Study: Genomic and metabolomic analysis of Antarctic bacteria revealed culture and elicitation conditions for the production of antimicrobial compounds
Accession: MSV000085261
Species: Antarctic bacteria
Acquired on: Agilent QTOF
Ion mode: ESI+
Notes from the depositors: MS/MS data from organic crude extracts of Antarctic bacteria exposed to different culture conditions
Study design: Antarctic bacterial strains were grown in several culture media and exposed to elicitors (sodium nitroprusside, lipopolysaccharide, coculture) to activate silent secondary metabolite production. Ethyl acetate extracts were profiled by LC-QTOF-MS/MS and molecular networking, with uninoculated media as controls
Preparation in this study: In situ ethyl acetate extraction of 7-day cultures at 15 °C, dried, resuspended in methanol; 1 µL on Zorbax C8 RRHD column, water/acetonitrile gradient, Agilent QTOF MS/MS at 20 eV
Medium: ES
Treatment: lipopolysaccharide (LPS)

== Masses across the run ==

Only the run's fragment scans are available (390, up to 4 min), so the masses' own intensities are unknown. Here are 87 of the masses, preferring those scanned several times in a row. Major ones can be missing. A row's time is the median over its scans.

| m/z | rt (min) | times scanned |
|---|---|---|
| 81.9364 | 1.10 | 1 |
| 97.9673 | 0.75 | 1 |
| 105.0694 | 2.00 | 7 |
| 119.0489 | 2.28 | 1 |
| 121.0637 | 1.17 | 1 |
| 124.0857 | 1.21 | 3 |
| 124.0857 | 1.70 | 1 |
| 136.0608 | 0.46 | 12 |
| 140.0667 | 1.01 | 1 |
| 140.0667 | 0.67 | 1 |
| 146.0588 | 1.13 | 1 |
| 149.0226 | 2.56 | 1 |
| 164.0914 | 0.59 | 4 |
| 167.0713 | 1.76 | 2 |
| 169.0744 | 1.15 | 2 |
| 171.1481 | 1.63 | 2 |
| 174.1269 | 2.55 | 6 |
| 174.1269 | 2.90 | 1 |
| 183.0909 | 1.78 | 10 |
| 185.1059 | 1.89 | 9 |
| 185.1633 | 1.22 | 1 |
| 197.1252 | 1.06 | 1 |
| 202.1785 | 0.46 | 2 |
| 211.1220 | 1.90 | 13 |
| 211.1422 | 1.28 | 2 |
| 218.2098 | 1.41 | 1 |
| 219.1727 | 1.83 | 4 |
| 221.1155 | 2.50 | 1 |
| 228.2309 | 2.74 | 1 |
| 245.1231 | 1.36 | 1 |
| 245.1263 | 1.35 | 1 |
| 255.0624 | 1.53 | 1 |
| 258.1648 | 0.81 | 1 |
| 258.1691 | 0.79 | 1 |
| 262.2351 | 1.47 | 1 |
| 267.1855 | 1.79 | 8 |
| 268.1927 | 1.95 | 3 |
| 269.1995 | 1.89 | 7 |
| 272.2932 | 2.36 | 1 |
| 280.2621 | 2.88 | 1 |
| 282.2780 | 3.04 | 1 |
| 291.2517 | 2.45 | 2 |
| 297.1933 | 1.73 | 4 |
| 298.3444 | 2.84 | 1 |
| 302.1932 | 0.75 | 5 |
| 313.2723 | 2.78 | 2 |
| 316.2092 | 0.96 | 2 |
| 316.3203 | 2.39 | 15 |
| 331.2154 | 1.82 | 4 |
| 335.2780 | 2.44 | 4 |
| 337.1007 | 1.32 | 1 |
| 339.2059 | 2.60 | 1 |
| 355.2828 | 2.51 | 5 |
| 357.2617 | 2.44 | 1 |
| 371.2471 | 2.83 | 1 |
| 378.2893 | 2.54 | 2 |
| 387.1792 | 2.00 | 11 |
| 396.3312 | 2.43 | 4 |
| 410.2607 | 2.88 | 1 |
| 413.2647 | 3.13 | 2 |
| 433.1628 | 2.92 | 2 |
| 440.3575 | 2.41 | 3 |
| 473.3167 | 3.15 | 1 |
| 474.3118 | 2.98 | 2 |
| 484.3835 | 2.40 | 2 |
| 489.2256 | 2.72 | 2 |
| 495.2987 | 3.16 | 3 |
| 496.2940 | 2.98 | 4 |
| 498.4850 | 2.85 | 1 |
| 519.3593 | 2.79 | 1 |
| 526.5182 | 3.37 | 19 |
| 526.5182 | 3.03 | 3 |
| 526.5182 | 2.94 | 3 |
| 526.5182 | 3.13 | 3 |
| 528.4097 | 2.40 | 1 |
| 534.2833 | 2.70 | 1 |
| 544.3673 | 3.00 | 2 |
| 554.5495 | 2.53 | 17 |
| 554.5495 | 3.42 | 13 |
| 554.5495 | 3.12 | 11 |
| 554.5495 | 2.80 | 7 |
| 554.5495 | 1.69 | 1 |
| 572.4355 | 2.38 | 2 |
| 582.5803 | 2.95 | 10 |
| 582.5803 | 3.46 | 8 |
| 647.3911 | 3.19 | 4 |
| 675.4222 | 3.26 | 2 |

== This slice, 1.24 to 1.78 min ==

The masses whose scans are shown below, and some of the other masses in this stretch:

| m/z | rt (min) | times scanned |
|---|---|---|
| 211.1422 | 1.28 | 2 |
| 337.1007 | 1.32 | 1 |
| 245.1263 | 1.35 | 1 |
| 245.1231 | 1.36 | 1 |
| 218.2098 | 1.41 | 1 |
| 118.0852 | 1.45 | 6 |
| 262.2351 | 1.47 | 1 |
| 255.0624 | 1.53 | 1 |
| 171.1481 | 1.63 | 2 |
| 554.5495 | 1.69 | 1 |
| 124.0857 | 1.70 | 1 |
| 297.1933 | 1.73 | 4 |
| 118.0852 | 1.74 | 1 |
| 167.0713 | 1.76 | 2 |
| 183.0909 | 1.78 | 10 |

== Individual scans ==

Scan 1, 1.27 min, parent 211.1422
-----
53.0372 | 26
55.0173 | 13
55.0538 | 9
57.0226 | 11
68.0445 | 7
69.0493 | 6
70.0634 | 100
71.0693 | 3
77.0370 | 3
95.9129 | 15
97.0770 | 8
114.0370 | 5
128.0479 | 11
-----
[M+H]+ of C11H18N2O2; a weak lead is Cyclo(proline-leucine), CC(C)CC1NC(=O)C2CCCN2C1=O or something close to it.
Fragment ions: 53.0372 = C4H5+ | 55.0173 = C3H3O+ | 55.0538 = C4H7+ | 70.0634 = C4H8N+ | 97.0770 = C5H9N2+

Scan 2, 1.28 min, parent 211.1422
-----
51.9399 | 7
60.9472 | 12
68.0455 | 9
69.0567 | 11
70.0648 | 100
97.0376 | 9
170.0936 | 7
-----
[M+H]+ of C11H18N2O2; a weak lead is Cyclo(proline-leucine), CC(C)CC1NC(=O)C2CCCN2C1=O or something close to it. This scan alone may not settle the call.
Fragment ions: 70.0648 = C4H8N+

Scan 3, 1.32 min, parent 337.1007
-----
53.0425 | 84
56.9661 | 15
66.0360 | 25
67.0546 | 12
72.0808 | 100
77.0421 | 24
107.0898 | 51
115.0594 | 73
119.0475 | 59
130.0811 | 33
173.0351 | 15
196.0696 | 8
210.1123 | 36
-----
Small ions: 72.0808 C4H10N+, 67.0546 C5H7+. Formula: undetermined. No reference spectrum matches.

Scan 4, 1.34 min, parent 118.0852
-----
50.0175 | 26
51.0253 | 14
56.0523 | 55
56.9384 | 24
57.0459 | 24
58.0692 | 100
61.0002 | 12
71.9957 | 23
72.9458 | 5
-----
Ion formula probably C5H12NO2+. Much of the strong signal is not assigned to this ion.

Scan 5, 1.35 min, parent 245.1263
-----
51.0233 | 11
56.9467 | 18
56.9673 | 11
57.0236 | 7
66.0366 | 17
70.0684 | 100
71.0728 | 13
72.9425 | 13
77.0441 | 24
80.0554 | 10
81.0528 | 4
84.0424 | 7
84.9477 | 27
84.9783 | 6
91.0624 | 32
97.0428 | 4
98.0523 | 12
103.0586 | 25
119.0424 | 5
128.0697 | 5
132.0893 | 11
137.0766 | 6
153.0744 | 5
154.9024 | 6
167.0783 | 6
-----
Ion formula probably C14H17N2O2+. This scan alone may not settle the call. Much of the strong signal is not assigned to this ion.

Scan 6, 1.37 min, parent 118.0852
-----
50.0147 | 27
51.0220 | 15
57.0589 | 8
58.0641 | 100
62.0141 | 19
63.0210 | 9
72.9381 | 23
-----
Ion formula probably C5H12NO2+.
Fragment ions: 51.0220 = C4H3+ | 58.0641 = C3H8N+ loss of C2H4O2

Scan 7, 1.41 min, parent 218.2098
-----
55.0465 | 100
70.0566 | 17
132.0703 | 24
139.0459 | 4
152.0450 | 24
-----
Ion formula probably C12H28NO2+. This scan alone may not settle the call. Much of the strong signal is not assigned to this ion.

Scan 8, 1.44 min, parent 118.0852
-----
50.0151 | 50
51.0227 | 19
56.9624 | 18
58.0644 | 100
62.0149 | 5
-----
Ion formula probably C5H12NO2+.
Fragment ions: 51.0227 = C4H3+ | 58.0644 = C3H8N+ loss of C2H4O2

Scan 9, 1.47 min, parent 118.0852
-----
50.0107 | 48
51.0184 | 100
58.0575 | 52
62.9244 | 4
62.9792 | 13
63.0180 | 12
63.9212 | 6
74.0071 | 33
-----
Composition C5H12NO2+; not identified further. This scan alone may not settle the call. Much of the strong signal is not assigned to this ion.

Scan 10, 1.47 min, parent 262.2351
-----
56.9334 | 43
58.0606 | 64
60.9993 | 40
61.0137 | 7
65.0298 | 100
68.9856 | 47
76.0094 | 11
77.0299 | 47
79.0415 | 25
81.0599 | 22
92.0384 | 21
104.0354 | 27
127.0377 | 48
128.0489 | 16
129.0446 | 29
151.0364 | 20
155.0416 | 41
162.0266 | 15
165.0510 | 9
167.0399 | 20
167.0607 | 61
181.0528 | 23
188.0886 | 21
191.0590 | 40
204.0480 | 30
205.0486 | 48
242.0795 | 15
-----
Composition C14H32NO3+; not identified further. This scan alone may not settle the call. Much of the strong signal is not assigned to this ion.

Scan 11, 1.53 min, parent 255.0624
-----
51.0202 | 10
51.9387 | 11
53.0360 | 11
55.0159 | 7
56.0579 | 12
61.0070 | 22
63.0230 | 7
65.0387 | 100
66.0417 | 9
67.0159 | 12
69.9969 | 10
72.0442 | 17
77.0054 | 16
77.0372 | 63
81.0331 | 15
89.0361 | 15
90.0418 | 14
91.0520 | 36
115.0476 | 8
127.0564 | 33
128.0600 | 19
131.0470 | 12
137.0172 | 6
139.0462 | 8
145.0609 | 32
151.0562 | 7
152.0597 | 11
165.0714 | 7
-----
[M+H]+ of C15H10O4; a weak lead is Daidzein, O=c1c(-c2ccc(O)cc2)coc2cc(O)ccc12 or something close to it. Much of the strong signal is not assigned to this ion.

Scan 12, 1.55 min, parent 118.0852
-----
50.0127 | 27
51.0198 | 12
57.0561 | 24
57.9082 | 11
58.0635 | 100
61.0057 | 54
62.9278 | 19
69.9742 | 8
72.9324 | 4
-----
Ion formula probably C5H12NO2+.
Fragment ions: 58.0635 = C3H8N+ loss of C2H4O2

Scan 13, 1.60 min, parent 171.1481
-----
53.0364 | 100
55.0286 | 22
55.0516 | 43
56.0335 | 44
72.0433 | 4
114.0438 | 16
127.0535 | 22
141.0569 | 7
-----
Composition C9H19N2O+; not identified further. This scan alone may not settle the call. Much of the strong signal is not assigned to this ion.

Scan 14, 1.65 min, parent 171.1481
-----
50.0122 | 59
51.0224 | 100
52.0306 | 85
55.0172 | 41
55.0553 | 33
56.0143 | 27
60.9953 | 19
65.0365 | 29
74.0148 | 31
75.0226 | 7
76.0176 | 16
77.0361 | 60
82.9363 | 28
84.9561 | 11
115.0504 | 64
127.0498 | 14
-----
Ion formula probably C9H19N2O+. This scan alone may not settle the call.

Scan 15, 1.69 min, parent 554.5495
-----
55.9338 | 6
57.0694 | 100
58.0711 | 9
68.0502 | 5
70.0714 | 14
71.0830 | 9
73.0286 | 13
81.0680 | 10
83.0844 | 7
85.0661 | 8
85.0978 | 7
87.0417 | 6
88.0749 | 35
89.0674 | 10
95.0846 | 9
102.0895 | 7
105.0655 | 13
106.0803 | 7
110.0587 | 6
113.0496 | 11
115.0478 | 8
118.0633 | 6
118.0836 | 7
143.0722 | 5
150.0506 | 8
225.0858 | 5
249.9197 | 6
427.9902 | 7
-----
Ion formula probably C35H72NO3+. This scan alone may not settle the call.
Fragment ions: 57.0694 = C4H9+ | 73.0286 = C3H5O2+ | 81.0680 = C6H9+ | 83.0844 = C6H11+ | 85.0661 = C5H9O+ | 95.0846 = C7H11+

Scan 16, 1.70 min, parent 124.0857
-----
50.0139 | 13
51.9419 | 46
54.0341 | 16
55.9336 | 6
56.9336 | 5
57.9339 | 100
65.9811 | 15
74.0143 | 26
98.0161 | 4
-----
Likely inorganic or metal-containing ion. This scan alone may not settle the call.

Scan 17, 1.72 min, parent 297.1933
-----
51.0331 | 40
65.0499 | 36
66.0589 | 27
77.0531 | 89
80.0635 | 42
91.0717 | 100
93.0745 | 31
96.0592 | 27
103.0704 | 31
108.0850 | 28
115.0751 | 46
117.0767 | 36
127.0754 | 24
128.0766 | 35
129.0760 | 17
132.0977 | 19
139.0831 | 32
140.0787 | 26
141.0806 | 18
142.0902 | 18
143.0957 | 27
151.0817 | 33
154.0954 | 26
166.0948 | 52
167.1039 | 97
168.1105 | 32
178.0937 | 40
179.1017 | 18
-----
Ion formula probably C19H25N2O+. This scan alone may not settle the call. Much of the strong signal is not assigned to this ion.

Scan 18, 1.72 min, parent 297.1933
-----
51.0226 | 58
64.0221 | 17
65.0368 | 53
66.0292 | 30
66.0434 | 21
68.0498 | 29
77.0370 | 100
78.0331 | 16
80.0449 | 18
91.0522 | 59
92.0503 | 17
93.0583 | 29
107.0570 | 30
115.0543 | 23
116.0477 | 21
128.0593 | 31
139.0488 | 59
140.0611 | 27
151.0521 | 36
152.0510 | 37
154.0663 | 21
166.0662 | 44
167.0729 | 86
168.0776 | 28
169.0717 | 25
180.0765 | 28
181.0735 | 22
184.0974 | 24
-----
Likely formula C19H24N2O ([M+H]+, ion C19H25N2O+). This scan alone may not settle the call.
Fragment ions: 51.0226 = C4H3+ | 65.0368 = C5H5+ | 68.0498 = C4H6N+ | 77.0370 = C6H5+ | 78.0331 = C5H4N+ | 92.0503 = C6H6N+ | 115.0543 = C9H7+ | 116.0477 = C8H6N+ | 151.0521 = C12H7+ | 166.0662 = C12H8N+
Ranked candidates for C19H24N2O [M+H]+: Cinchotine, CCC1CN2CCC1CC2C(O)c1ccnc2ccccc12: 0.20 | CCC1CN(C)CC2Cc3c([nH]c4ccccc34)C(=O)CC12: 0.04 | none of these: 0.76

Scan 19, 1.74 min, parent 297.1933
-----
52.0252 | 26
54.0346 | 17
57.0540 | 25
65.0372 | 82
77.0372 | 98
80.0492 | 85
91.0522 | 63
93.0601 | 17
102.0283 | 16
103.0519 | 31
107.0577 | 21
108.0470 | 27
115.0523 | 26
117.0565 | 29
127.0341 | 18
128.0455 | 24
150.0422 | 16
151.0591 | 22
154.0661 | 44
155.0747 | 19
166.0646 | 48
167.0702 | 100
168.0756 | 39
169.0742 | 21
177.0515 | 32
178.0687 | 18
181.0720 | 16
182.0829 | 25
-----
Composition C19H25N2O+; not identified further. This scan alone may not settle the call. Much of the strong signal is not assigned to this ion.

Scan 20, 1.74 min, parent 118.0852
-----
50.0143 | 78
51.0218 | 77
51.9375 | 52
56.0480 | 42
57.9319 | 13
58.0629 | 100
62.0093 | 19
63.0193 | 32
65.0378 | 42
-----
Composition C5H12NO2+; not identified further. This scan alone may not settle the call.
Fragment ions: 51.0218 = C4H3+ | 56.0480 = C3H6N+ loss of C2H6O2 | 65.0378 = C5H5+ loss of 2 H2O + NH3

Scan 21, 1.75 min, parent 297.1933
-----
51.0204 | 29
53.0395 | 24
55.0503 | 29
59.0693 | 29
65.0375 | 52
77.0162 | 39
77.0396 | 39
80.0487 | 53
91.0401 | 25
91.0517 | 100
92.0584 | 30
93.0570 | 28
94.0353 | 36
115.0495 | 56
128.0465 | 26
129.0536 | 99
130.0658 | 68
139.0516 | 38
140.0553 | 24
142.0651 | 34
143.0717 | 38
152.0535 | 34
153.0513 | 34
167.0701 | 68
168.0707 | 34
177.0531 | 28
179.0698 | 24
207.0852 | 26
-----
Ion formula probably C19H25N2O+. Much of the strong signal is not assigned to this ion.

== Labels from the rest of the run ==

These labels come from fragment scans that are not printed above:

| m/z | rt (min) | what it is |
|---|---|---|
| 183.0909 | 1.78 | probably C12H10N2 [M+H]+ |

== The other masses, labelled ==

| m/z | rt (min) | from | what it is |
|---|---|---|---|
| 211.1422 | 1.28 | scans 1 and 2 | tentatively Cyclo(proline-leucine) or an isomer, C11H18N2O2 [M+H]+ |
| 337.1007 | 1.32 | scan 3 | unknown |
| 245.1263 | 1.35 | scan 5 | tentatively C14H17N2O2+ (the spectrum may be mixed) |
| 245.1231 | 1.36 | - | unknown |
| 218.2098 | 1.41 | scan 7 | tentatively C12H28NO2+ (the spectrum may be mixed) |
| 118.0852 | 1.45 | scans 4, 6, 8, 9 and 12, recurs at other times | tentatively C5H12NO2+ (the spectrum may be mixed) (perhaps background, or a peak's tail) |
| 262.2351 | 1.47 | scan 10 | probably C14H32NO3+ (the spectrum may be mixed) |
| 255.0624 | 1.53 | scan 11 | tentatively Daidzein or an isomer, C15H10O4 [M+H]+ (the spectrum may be mixed) |
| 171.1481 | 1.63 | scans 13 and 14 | probably C9H19N2O+ (the spectrum may be mixed) |
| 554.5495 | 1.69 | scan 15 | tentatively C35H72NO3+ |
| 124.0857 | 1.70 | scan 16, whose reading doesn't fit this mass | unknown |
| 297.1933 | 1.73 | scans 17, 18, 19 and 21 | probably C19H24N2O [M+H]+ |
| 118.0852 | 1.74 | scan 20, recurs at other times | probably C5H12NO2+ (perhaps background, or a peak's tail) |
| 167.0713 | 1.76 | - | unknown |